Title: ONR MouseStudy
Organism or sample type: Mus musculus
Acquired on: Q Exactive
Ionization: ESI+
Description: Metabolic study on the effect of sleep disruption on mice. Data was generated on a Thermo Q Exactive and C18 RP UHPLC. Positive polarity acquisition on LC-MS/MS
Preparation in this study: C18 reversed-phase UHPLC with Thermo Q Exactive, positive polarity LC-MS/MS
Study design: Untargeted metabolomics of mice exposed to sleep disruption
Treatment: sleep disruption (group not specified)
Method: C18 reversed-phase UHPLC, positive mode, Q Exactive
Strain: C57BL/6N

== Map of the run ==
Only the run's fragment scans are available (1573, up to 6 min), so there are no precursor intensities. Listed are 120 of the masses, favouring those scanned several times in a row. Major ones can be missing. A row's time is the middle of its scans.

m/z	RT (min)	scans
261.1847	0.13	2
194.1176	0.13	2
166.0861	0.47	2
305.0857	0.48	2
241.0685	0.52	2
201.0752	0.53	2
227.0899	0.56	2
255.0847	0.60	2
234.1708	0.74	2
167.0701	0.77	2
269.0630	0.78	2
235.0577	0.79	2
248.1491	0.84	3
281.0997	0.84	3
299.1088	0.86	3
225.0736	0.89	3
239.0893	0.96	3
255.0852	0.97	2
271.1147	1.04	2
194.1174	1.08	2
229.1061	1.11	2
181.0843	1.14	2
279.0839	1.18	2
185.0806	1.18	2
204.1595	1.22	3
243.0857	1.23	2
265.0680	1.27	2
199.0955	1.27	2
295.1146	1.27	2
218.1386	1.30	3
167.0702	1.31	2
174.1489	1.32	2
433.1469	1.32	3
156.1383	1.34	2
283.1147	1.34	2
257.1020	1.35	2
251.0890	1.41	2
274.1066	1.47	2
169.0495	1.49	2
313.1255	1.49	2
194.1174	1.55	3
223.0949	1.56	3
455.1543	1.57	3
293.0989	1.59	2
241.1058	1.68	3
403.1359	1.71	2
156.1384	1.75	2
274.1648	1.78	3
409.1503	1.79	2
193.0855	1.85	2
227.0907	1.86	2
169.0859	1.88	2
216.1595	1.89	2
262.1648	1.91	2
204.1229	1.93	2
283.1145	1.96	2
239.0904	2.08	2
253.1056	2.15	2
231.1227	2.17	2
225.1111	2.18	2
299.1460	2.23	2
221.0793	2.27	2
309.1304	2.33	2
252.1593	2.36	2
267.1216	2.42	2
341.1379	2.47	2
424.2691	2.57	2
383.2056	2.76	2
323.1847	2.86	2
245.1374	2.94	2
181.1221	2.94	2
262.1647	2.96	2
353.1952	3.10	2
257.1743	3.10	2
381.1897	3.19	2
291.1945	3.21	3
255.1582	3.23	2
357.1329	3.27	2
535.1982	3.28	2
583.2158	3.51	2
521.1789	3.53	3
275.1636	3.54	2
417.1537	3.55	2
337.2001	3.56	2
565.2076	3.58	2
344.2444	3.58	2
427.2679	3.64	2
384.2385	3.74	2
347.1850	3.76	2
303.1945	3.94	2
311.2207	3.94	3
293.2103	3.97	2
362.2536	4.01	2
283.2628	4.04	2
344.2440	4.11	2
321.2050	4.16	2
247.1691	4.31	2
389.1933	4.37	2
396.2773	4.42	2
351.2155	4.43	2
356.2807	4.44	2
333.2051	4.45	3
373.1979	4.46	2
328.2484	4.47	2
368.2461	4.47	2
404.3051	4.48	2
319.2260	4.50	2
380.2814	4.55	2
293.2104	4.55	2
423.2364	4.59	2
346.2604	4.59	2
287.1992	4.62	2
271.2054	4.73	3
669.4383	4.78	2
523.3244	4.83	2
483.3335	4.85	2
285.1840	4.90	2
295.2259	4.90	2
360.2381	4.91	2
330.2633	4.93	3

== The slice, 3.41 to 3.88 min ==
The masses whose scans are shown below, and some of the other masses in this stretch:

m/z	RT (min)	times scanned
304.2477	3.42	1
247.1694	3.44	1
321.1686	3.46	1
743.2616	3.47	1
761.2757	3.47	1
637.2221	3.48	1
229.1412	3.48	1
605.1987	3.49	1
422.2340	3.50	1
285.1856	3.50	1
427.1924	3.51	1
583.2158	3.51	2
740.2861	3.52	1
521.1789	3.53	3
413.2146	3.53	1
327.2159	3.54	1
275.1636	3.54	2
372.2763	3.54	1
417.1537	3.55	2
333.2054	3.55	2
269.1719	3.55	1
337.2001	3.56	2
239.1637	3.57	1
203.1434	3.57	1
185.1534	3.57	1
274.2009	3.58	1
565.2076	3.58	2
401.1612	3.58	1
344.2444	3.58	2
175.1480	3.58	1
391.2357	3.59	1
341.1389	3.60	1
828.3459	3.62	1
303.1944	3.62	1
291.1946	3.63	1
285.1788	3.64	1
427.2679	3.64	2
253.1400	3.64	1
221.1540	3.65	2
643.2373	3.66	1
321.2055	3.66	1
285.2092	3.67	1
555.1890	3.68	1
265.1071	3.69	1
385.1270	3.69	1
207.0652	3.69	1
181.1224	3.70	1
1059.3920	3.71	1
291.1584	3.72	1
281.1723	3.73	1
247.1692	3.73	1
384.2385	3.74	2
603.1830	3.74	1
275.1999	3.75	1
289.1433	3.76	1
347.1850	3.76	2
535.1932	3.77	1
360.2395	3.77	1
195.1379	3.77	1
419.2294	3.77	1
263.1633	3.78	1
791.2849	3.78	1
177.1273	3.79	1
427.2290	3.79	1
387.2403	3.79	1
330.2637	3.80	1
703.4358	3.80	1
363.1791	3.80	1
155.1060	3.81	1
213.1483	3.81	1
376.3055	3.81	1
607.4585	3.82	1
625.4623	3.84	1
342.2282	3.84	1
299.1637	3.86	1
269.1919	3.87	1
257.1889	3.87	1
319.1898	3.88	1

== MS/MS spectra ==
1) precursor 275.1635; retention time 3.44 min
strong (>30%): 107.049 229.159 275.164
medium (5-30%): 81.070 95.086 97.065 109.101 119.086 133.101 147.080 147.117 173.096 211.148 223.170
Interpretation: Ion formula C17H23O3+; adduct and structure open.
Peaks:
- 81.070 C6H9+
- 95.086 C7H11+
- 97.065 C6H9O+
- 107.049 C7H7O+
- 109.101 C8H13+
- 119.086 C9H11+
- 147.080 C10H11O+
- 147.117 C11H15+
- 173.096 C12H13O+
- 211.148 C16H19+ (loss of CH2O2 + H2O)
- 229.159 C16H21O+ (loss of CH2O2)
- 275.164 precursor

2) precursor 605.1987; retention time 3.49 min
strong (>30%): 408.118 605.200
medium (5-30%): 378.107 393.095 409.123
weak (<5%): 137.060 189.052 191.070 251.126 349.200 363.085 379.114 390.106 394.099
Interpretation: Ion C31H34NaO11+, likely [M+Na]+ of C31H34O11; structure open. Class: 2-arylbenzofuran flavonoids.
Candidates for C31H34O11 [M+Na]+, with the chance of each:
- 0.48 buddlenol A, COc1cc(C(O)C(CO)Oc2c(OC)cc(C3Oc4c(OC)cc(C=CC=O)cc4C3CO)cc2OC)ccc1O
- 0.52 other
Peaks:
- 137.060 C8H9O2+
- 189.052 C9H10NaO3+
- 191.070 C11H11O3+
- 379.114 C20H20NaO6+
- 605.200 precursor

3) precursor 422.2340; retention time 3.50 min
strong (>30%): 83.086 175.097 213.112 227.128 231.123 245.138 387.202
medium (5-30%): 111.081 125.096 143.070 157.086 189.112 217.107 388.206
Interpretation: Best ion formula, uncertain: C19H36NO9+.
Peaks:
- 83.086 C6H11+
- 111.081 C7H11O+
- 125.096 C8H13O+
- 143.070 C7H11O3+
- 157.086 C8H13O3+
- 175.097 C8H15O4+
- 189.112 C9H17O4+
- 213.112 C11H17O4+
- 217.107 C10H17O5+
- 227.128 C12H19O4+
- 231.123 C11H19O5+
- 245.138 C12H21O5+
- 387.202 C19H31O8+ (loss of H2O + NH3)

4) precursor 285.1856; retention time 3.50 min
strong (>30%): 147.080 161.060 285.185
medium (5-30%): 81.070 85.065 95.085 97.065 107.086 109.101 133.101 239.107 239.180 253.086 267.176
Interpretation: Ion formula C19H25O2+; adduct and structure open.
Peaks:
- 81.070 C6H9+
- 85.065 C5H9O+
- 95.085 C7H11+
- 97.065 C6H9O+
- 107.086 C8H11+
- 109.101 C8H13+
- 147.080 C10H11O+
- 161.060 C10H9O2+
- 239.180 C18H23+ (loss of CH2O2)
- 267.176 C19H23O+ (loss of H2O)
- 285.185 precursor

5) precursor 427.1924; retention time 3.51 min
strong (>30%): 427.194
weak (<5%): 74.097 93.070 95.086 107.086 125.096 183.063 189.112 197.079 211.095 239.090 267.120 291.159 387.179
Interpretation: Best ion formula, uncertain: C19H32NaO9+.
Peaks:
- 93.070 C7H9+
- 95.086 C7H11+
- 107.086 C8H11+
- 125.096 C8H13O+
- 183.063 C7H12NaO4+
- 189.112 C9H17O4+
- 197.079 C8H14NaO4+
- 211.095 C9H16NaO4+
- 267.120 C12H20NaO5+
- 291.159 C17H23O4+
- 427.194 precursor

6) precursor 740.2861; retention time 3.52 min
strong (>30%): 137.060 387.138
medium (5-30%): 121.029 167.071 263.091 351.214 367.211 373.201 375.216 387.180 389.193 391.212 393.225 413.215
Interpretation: Ion C38H46NO14+, likely [M+NH4]+ of C38H42O14; structure open.
Peaks:
- 121.029 C7H5O2+
- 137.060 C8H9O2+
- 167.071 C9H11O3+
- 263.091 C14H15O5+
- 351.214 C20H31O5+
- 367.211 C20H31O6+
- 373.201 C22H29O5+
- 375.216 C22H31O5+
- 387.138 C28H19O2+
- 387.180 C22H27O6+
- 389.193 C22H29O6+
- 391.212 C22H31O6+
- 393.225 C22H33O6+
- 413.215 C21H33O8+

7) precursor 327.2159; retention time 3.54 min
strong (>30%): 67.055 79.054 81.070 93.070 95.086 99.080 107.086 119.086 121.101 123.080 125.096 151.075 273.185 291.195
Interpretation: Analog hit: FA 18:3;O2 | [M+H-H2O]+ | delta +34.0055 | +H2O2. That gives C18H31O5+. The formula is firmer than the structure.
Peaks:
- 67.055 C5H7+
- 79.054 C6H7+
- 81.070 C6H9+
- 93.070 C7H9+
- 95.086 C7H11+
- 107.086 C8H11+
- 119.086 C9H11+
- 123.080 C8H11O+
- 125.096 C8H13O+
- 151.075 C9H11O2+

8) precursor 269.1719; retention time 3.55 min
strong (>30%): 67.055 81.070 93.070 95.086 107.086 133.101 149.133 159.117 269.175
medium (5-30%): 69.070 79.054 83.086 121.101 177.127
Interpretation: Best ion formula, uncertain: C15H25O4+.
Peaks:
- 67.055 C5H7+
- 69.070 C5H9+
- 79.054 C6H7+
- 81.070 C6H9+
- 83.086 C6H11+
- 93.070 C7H9+
- 95.086 C7H11+
- 107.086 C8H11+
- 149.133 C11H17+
- 159.117 C12H15+
- 177.127 C12H17O+ (loss of C3H8O3)
- 269.175 precursor

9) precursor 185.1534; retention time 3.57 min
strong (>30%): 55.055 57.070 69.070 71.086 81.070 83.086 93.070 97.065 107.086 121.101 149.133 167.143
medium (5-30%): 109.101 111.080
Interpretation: Likely delta-Undecalactone, CCCCCCC1CCCC(=O)O1 or a close isomer (C11H20O2, [M+H]+).
Candidates, with the chance of each:
- 0.31 delta-Undecalactone, CCCCCCC1CCCC(=O)O1 as [M+H]+
- 0.06 11-hydroxyundecanoic acid, O=C(O)CCCCCCCCCCO as [M+H-H2O]+
- 0.04 CCCCCCC1(C)CCC(=O)O1 as [M+H]+
- 0.59 other
Peaks:
- 55.055 C4H7+
- 57.070 C4H9+
- 69.070 C5H9+
- 71.086 C5H11+
- 81.070 C6H9+
- 83.086 C6H11+
- 93.070 C7H9+
- 97.065 C6H9O+ (loss of C5H12O)
- 107.086 C8H11+
- 109.101 C8H13+ (loss of C3H8O2)
- 111.080 C7H11O+ (loss of C4H10O)
- 149.133 C11H17+ (loss of 2 H2O)
- 167.143 C11H19O+ (loss of H2O)

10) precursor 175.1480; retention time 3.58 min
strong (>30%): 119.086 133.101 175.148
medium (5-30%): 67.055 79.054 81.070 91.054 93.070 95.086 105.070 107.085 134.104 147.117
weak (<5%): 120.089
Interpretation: Ion formula C13H19+; adduct and structure open.
Peaks:
- 67.055 C5H7+
- 79.054 C6H7+ (loss of C7H12)
- 81.070 C6H9+ (loss of C7H10)
- 91.054 C7H7+ (loss of C6H12)
- 93.070 C7H9+ (loss of C6H10)
- 95.086 C7H11+ (loss of C6H8)
- 105.070 C8H9+ (loss of C5H10)
- 107.085 C8H11+ (loss of C5H8)
- 119.086 C9H11+ (loss of C4H8)
- 147.117 C11H15+ (loss of C2H4)
- 175.148 precursor

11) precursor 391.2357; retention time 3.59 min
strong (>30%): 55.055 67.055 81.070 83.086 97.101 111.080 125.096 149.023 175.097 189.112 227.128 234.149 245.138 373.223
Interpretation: Best ion formula, uncertain: C19H35O8+.
Peaks:
- 55.055 C4H7+
- 67.055 C5H7+
- 81.070 C6H9+
- 83.086 C6H11+
- 97.101 C7H13+
- 111.080 C7H11O+
- 125.096 C8H13O+
- 149.023 C8H5O3+
- 175.097 C8H15O4+
- 189.112 C9H17O4+
- 227.128 C12H19O4+
- 245.138 C12H21O5+
- 373.223 C19H33O7+ (loss of H2O)

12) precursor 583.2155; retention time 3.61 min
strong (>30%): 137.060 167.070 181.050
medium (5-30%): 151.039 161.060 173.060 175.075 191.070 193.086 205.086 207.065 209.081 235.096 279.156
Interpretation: Elutes with scan 2, and together they fit one molecule, C31H34O11, as [M+Na]+ there and [M+H]+ here. So this ion is probably C31H35O11+.
Peaks:
- 137.060 C8H9O2+
- 151.039 C8H7O3+
- 161.060 C10H9O2+
- 167.070 C9H11O3+
- 173.060 C11H9O2+
- 175.075 C11H11O2+
- 181.050 C9H9O4+
- 191.070 C11H11O3+
- 193.086 C11H13O3+
- 205.086 C12H13O3+
- 207.065 C11H11O4+
- 209.081 C11H13O4+
- 235.096 C13H15O4+

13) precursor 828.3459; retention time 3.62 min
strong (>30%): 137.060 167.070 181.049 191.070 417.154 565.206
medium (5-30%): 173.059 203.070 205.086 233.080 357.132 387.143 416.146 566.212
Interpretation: Ion formula C42H54NO16+; adduct and structure open.
Peaks:
- 137.060 C8H9O2+
- 167.070 C9H11O3+
- 173.059 C11H9O2+
- 181.049 C9H9O4+
- 191.070 C11H11O3+
- 203.070 C12H11O3+
- 205.086 C12H13O3+
- 233.080 C13H13O4+
- 357.132 C20H21O6+
- 387.143 C21H23O7+
- 416.146 C32H18N+
- 417.154 C22H25O8+
- 565.206 C31H33O10+

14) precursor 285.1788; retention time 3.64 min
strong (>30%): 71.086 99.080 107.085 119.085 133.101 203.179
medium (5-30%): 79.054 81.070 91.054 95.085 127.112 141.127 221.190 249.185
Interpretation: Low-mass fragments fit 119.085 C9H11+, 107.085 C8H11+, 95.085 C7H11+, 91.054 C7H7+, 81.070 C6H9+, 79.054 C6H7+, 71.086 C5H11+. No formula scored well. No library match.

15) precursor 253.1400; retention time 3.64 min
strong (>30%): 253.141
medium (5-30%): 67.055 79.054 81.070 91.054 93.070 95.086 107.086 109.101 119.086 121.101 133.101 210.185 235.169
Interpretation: Best ion formula, uncertain: C12H22NaO4+.
Candidates for C12H22O4 [M+Na]+, with the chance of each:
- 0.22 Dodecanedioic acid, O=C(O)CCCCCCCCCCC(=O)O
- 0.78 other
Peaks:
- 67.055 C5H7+
- 79.054 C6H7+
- 81.070 C6H9+
- 91.054 C7H7+
- 93.070 C7H9+
- 95.086 C7H11+
- 107.086 C8H11+
- 109.101 C8H13+
- 119.086 C9H11+
- 253.141 precursor

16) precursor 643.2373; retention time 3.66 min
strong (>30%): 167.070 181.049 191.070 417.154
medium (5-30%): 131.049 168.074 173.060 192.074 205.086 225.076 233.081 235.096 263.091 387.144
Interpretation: Ion C33H39O13+, likely [M+H]+ of C33H38O13; structure open. Class: Furanoid lignans.
Peaks:
- 131.049 C9H7O+
- 167.070 C9H11O3+
- 173.060 C11H9O2+
- 181.049 C9H9O4+
- 191.070 C11H11O3+
- 205.086 C12H13O3+
- 225.076 C11H13O5+
- 233.081 C13H13O4+
- 235.096 C13H15O4+
- 263.091 C14H15O5+
- 387.144 C21H23O7+
- 417.154 C22H25O8+

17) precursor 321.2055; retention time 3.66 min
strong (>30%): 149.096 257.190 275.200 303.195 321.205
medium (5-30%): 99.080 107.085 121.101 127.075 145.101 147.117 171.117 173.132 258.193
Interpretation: Ion formula C19H29O4+; adduct and structure open.
Peaks:
- 99.080 C6H11O+
- 107.085 C8H11+
- 127.075 C7H11O2+
- 145.101 C11H13+
- 147.117 C11H15+
- 149.096 C10H13O+
- 171.117 C13H15+
- 173.132 C13H17+
- 257.190 C18H25O+ (loss of CH2O2 + H2O)
- 275.200 C18H27O2+ (loss of CH2O2)
- 303.195 C19H27O3+ (loss of H2O)
- 321.205 precursor

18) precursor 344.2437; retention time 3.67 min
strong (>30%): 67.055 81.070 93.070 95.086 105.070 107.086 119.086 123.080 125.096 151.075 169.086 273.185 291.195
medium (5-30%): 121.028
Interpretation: A weak lead: FA 18:3;O3, C18H30O5, [M+NH4]+.
Peaks:
- 67.055 C5H7+
- 81.070 C6H9+
- 93.070 C7H9+
- 95.086 C7H11+
- 105.070 C8H9+
- 107.086 C8H11+
- 119.086 C9H11+
- 121.028 C7H5O2+
- 123.080 C8H11O+
- 125.096 C8H13O+
- 151.075 C9H11O2+
- 169.086 C9H13O3+
- 273.185 C18H25O2+
- 291.195 C18H27O3+ (loss of 2 H2O + NH3)

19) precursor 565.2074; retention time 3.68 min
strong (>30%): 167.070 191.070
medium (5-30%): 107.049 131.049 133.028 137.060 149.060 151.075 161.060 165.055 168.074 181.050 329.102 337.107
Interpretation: Ion formula C31H33O10+; adduct and structure open.
Peaks:
- 107.049 C7H7O+
- 131.049 C9H7O+
- 133.028 C8H5O2+
- 137.060 C8H9O2+
- 149.060 C9H9O2+
- 151.075 C9H11O2+
- 161.060 C10H9O2+
- 165.055 C9H9O3+
- 167.070 C9H11O3+
- 181.050 C9H9O4+
- 191.070 C11H11O3+
- 329.102 C18H17O6+
- 337.107 C20H17O5+

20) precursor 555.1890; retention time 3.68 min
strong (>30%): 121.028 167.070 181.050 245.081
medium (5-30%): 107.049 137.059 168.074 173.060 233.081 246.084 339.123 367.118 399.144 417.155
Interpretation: Ion C29H31O11+, likely [M+H]+ of C29H30O11; structure open.
Peaks:
- 107.049 C7H7O+
- 121.028 C7H5O2+
- 137.059 C8H9O2+
- 167.070 C9H11O3+
- 173.060 C11H9O2+
- 181.050 C9H9O4+
- 233.081 C13H13O4+
- 245.081 C14H13O4+
- 339.123 C20H19O5+
- 367.118 C21H19O6+
- 399.144 C22H23O7+
- 417.155 C22H25O8+

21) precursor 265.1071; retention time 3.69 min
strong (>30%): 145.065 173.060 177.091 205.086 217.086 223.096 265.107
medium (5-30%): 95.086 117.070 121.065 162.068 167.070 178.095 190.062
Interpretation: Ion formula C14H17O5+; adduct and structure open.
Peaks:
- 95.086 C7H11+
- 117.070 C9H9+
- 121.065 C8H9O+
- 145.065 C10H9O+
- 167.070 C9H11O3+ (loss of C5H6O2)
- 173.060 C11H9O2+ (loss of C3H8O3)
- 177.091 C11H13O2+ (loss of C3H4O3)
- 205.086 C12H13O3+ (loss of C2H4O2)
- 217.086 C13H13O3+ (loss of CH4O2)
- 223.096 C12H15O4+ (loss of C2H2O)
- 265.107 precursor

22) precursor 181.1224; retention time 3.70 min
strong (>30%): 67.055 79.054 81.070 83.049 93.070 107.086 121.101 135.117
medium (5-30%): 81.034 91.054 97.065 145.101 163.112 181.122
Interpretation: Ion formula C11H17O2+; adduct and structure open.
Peaks:
- 67.055 C5H7+
- 79.054 C6H7+
- 81.034 C5H5O+
- 81.070 C6H9+
- 83.049 C5H7O+ (loss of C6H10O)
- 91.054 C7H7+ (loss of C4H10O2)
- 93.070 C7H9+ (loss of C4H8O2)
- 97.065 C6H9O+ (loss of C5H8O)
- 107.086 C8H11+ (loss of C3H6O2)
- 135.117 C10H15+ (loss of CH2O2)
- 145.101 C11H13+ (loss of 2 H2O)
- 163.112 C11H15O+ (loss of H2O)
- 181.122 precursor

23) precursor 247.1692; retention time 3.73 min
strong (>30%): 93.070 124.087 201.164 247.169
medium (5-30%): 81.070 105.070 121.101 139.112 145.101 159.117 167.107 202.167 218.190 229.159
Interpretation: Ion C16H23O2+, likely [M+H]+ of C16H22O2; structure open.
Peaks:
- 81.070 C6H9+
- 93.070 C7H9+
- 105.070 C8H9+
- 139.112 C9H15O+
- 145.101 C11H13+
- 159.117 C12H15+ (loss of C4H8O2)
- 167.107 C10H15O2+ (loss of C6H8)
- 201.164 C15H21+ (loss of CH2O2)
- 229.159 C16H21O+ (loss of H2O)
- 247.169 precursor

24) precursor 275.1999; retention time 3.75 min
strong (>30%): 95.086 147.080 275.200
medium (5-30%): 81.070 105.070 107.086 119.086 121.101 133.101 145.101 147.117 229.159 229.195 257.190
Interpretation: Ion formula C18H27O2+; adduct and structure open. Class: Fatty Acyls.
Peaks:
- 81.070 C6H9+
- 95.086 C7H11+
- 105.070 C8H9+
- 107.086 C8H11+
- 119.086 C9H11+
- 145.101 C11H13+
- 147.080 C10H11O+
- 147.117 C11H15+
- 229.159 C16H21O+ (loss of C2H6O)
- 229.195 C17H25+ (loss of CH2O2)
- 257.190 C18H25O+ (loss of H2O)
- 275.200 precursor

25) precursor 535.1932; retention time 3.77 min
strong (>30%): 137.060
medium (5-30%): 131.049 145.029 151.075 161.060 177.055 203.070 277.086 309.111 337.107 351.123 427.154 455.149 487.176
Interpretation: Tentatively COc1cc(C2Oc3c(OC)cc(C4Oc5c(OC)cc(C=CC=O)cc5C4CO)cc3C2CO)ccc1O or a related isomer (C30H30O9, [M+H]+).
Candidates for C30H30O9 [M+H]+, with the chance of each:
- 0.43 COc1cc(C2Oc3c(OC)cc(C4Oc5c(OC)cc(C=CC=O)cc5C4CO)cc3C2CO)ccc1O
- 0.57 other
Peaks:
- 131.049 C9H7O+
- 137.060 C8H9O2+
- 145.029 C9H5O2+
- 151.075 C9H11O2+
- 161.060 C10H9O2+
- 177.055 C10H9O3+
- 203.070 C12H11O3+
- 277.086 C18H13O3+
- 309.111 C19H17O4+
- 337.107 C20H17O5+
- 351.123 C21H19O5+
- 427.154 C27H23O5+
- 455.149 C28H23O6+
- 487.176 C29H27O7+ (loss of CH4O2)

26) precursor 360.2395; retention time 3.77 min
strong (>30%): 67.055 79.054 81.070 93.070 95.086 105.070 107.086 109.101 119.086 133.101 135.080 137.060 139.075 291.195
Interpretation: Ion C18H34NO6+, likely [M+NH4]+ of C18H30O6; structure open.
Peaks:
- 67.055 C5H7+
- 79.054 C6H7+
- 81.070 C6H9+
- 93.070 C7H9+
- 95.086 C7H11+
- 105.070 C8H9+
- 107.086 C8H11+
- 109.101 C8H13+
- 119.086 C9H11+
- 135.080 C9H11O+
- 137.060 C8H9O2+
- 139.075 C8H11O2+

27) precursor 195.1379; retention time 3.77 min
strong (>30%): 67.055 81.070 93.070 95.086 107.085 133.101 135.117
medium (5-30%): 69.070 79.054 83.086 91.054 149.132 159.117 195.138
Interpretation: Ion formula C12H19O2+; adduct and structure open.
Peaks:
- 67.055 C5H7+
- 69.070 C5H9+
- 79.054 C6H7+
- 81.070 C6H9+
- 83.086 C6H11+
- 91.054 C7H7+
- 93.070 C7H9+
- 95.086 C7H11+
- 107.085 C8H11+ (loss of C4H8O2)
- 135.117 C10H15+ (loss of C2H4O2)
- 149.132 C11H17+ (loss of CH2O2)
- 159.117 C12H15+ (loss of 2 H2O)
- 195.138 precursor

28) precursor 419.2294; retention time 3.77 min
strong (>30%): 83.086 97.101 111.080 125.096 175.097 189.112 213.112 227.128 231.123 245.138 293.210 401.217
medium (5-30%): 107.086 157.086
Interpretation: Best ion formula, uncertain: C20H35O9+.
Peaks:
- 83.086 C6H11+
- 97.101 C7H13+
- 107.086 C8H11+
- 111.080 C7H11O+
- 125.096 C8H13O+
- 157.086 C8H13O3+
- 175.097 C8H15O4+
- 189.112 C9H17O4+
- 213.112 C11H17O4+
- 227.128 C12H19O4+
- 231.123 C11H19O5+
- 245.138 C12H21O5+
- 293.210 C18H29O3+
- 401.217 C20H33O8+ (loss of H2O)

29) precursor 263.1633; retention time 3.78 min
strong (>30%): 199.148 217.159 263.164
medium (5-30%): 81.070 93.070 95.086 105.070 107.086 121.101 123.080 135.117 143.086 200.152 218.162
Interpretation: Level 3: related to the [M+H-H2O]+ ion of a known compound, C=C1CCC2C(C)(C(=O)O)CCCC2(C)C1CCC(=CCO)CO, with -C4H8 (-56.0626 Da). That gives C16H23O3+. The formula is firmer than the structure.
Peaks:
- 81.070 C6H9+
- 93.070 C7H9+
- 95.086 C7H11+
- 105.070 C8H9+
- 107.086 C8H11+
- 135.117 C10H15+
- 143.086 C11H11+
- 199.148 C15H19+ (loss of CH2O2 + H2O)
- 217.159 C15H21O+ (loss of CH2O2)
- 263.164 precursor

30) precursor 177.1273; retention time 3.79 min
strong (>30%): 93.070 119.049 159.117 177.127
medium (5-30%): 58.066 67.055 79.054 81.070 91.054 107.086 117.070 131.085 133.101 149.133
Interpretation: Ion formula C12H17O+; adduct and structure open.
Peaks:
- 67.055 C5H7+
- 79.054 C6H7+ (loss of C6H10O)
- 81.070 C6H9+ (loss of C6H8O)
- 91.054 C7H7+ (loss of C5H10O)
- 93.070 C7H9+ (loss of C5H8O)
- 107.086 C8H11+ (loss of C4H6O)
- 117.070 C9H9+ (loss of C3H8O)
- 119.049 C8H7O+ (loss of C4H10)
- 131.085 C10H11+ (loss of C2H6O)
- 149.133 C11H17+ (loss of CO)
- 159.117 C12H15+ (loss of H2O)
- 177.127 precursor

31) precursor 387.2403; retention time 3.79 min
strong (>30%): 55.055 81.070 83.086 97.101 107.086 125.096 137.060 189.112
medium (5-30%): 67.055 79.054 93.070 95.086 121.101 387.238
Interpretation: Best ion formula, uncertain: C20H35O7+.
Peaks:
- 55.055 C4H7+
- 67.055 C5H7+
- 79.054 C6H7+
- 81.070 C6H9+
- 83.086 C6H11+
- 93.070 C7H9+
- 95.086 C7H11+
- 97.101 C7H13+
- 107.086 C8H11+
- 125.096 C8H13O+
- 137.060 C8H9O2+
- 189.112 C9H17O4+
- 387.238 precursor

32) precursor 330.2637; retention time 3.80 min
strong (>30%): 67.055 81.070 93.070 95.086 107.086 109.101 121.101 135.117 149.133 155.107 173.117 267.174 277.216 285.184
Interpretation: Ion C18H36NO4+, likely [M+NH4]+ of C18H32O4; structure open.
Peaks:
- 67.055 C5H7+
- 81.070 C6H9+
- 93.070 C7H9+
- 95.086 C7H11+
- 107.086 C8H11+
- 109.101 C8H13+
- 135.117 C10H15+
- 149.133 C11H17+
- 155.107 C9H15O2+
- 173.117 C9H17O3+
- 277.216 C18H29O2+ (loss of 2 H2O + NH3)

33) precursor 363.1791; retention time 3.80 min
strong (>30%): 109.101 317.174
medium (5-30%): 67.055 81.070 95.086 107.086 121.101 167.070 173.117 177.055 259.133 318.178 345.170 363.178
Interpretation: Ion C20H27O6+, likely [M+H]+ of C20H26O6; structure open.
Peaks:
- 67.055 C5H7+
- 81.070 C6H9+
- 95.086 C7H11+
- 107.086 C8H11+
- 109.101 C8H13+
- 167.070 C9H11O3+
- 173.117 C9H17O3+
- 177.055 C10H9O3+
- 259.133 C16H19O3+
- 317.174 C19H25O4+ (loss of CH2O2)
- 345.170 C20H25O5+ (loss of H2O)
- 363.178 precursor

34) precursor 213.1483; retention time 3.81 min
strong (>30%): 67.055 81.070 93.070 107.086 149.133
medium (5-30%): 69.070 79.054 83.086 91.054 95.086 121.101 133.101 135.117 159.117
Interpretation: Ion formula C12H21O3+; adduct and structure open.
Peaks:
- 67.055 C5H7+
- 69.070 C5H9+
- 79.054 C6H7+
- 81.070 C6H9+
- 83.086 C6H11+
- 91.054 C7H7+
- 93.070 C7H9+
- 95.086 C7H11+
- 107.086 C8H11+
- 135.117 C10H15+ (loss of C2H6O3)
- 149.133 C11H17+ (loss of CH2O2 + H2O)
- 159.117 C12H15+ (loss of 3 H2O)

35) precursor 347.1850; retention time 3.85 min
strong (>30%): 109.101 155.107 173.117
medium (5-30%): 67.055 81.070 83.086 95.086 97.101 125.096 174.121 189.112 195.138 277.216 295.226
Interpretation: Ion formula C20H27O5+; adduct and structure open.
Peaks:
- 67.055 C5H7+
- 81.070 C6H9+
- 83.086 C6H11+
- 95.086 C7H11+
- 97.101 C7H13+
- 109.101 C8H13+
- 125.096 C8H13O+
- 155.107 C9H15O2+
- 173.117 C9H17O3+
- 189.112 C9H17O4+
- 195.138 C12H19O2+

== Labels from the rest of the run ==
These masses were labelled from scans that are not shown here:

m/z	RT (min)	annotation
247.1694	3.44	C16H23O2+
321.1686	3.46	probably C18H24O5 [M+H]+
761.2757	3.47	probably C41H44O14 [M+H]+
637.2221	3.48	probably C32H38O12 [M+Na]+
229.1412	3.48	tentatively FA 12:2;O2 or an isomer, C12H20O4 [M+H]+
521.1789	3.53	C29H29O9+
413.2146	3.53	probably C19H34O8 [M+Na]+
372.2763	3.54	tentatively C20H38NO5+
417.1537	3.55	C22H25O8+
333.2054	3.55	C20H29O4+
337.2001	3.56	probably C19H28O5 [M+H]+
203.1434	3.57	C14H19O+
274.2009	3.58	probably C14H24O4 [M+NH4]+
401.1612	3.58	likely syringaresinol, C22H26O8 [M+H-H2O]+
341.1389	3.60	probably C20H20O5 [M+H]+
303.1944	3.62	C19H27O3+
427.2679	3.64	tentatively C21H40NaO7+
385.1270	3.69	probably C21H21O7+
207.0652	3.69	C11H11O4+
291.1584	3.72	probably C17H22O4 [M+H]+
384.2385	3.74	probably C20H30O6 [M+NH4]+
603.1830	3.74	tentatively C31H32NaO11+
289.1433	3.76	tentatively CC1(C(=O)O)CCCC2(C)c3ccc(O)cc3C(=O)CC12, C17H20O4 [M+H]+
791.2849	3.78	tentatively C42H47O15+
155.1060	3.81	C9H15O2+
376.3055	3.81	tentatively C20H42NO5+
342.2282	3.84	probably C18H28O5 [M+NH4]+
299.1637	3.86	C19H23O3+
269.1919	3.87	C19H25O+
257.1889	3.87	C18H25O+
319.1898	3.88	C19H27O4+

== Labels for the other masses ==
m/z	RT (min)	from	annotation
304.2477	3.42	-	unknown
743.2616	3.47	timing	probably [M+H-H2O]+ of the molecule that gives 761.2757 (C41H44O14)
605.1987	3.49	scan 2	probably C31H34O11 [M+Na]+
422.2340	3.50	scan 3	tentatively C19H36NO9+
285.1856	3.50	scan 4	C19H25O2+
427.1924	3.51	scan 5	tentatively C19H32NaO9+
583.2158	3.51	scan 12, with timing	probably [M+H]+ of the molecule that gives 605.1987 (C31H34O11)
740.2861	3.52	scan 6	probably C38H42O14 [M+NH4]+
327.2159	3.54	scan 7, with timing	probably [M+H]+ of the molecule that gives 344.2444 (tentatively FA 18:3;O3)
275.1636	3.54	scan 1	C17H23O3+
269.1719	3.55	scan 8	tentatively C15H25O4+
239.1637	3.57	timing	probably [M+H-H2O]+ of the molecule that gives 274.2009 (C14H24O4)
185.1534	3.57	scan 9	likely delta-Undecalactone or an isomer, C11H20O2 [M+H]+
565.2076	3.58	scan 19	C31H33O10+
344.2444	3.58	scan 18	tentatively FA 18:3;O3, C18H30O5 [M+NH4]+
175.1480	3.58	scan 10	C13H19+
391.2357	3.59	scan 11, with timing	probably [M+H]+ of the molecule that gives 413.2146 (C19H34O8)
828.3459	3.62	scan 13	C42H54NO16+
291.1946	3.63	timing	probably [M+H-2H2O]+ of the molecule that gives 344.2444 (tentatively FA 18:3;O3)
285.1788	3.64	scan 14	unknown
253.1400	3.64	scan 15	tentatively C12H22NaO4+
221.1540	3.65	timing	probably [M+H-2H2O]+ of the molecule that gives 274.2009 (C14H24O4)
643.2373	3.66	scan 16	probably C33H38O13 [M+H]+
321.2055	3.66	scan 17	C19H29O4+
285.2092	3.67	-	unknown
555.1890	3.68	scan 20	probably C29H30O11 [M+H]+
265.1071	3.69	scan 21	C14H17O5+
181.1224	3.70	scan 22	C11H17O2+
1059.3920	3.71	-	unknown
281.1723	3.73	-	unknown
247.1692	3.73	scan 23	probably C16H22O2 [M+H]+
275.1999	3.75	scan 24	C18H27O2+
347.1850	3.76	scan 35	C20H27O5+
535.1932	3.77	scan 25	tentatively COc1cc(C2Oc3c(OC)cc(C4Oc5c(OC)cc(C=CC=O)cc5C4CO)cc3C2CO)ccc1O or an isomer, C30H30O9 [M+H]+
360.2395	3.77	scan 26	probably C18H30O6 [M+NH4]+
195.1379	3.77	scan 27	C12H19O2+
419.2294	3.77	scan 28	tentatively C20H35O9+
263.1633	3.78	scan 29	C16H23O3+
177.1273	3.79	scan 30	C12H17O+
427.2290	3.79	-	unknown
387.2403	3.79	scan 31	tentatively C20H35O7+
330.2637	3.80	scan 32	probably C18H32O4 [M+NH4]+
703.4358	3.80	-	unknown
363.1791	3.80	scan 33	probably C20H26O6 [M+H]+
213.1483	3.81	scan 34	C12H21O3+
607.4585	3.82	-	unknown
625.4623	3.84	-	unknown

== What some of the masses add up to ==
- At 3.47 min, 2 masses probably come from one molecule, C41H44O14: 761.2757 [M+H]+ and 743.2616 [M+H-H2O]+.
- At 3.49 min, 2 masses probably come from one molecule, C31H34O11: 605.1987 [M+Na]+ and 583.2158 [M+H]+.
- At 3.53 min, 2 masses probably come from one molecule, C19H34O8: 413.2146 [M+Na]+ and 391.2357 [M+H]+.
- At 3.58 min, 3 masses probably come from one molecule, C14H24O4: 274.2009 [M+NH4]+, 239.1637 [M+H-H2O]+ and 221.1540 [M+H-2H2O]+.
- At 3.58 min, 3 masses probably come from one molecule, tentatively FA 18:3;O3 (C18H30O5): 344.2444 [M+NH4]+, 327.2159 [M+H]+ and 291.1946 [M+H-2H2O]+.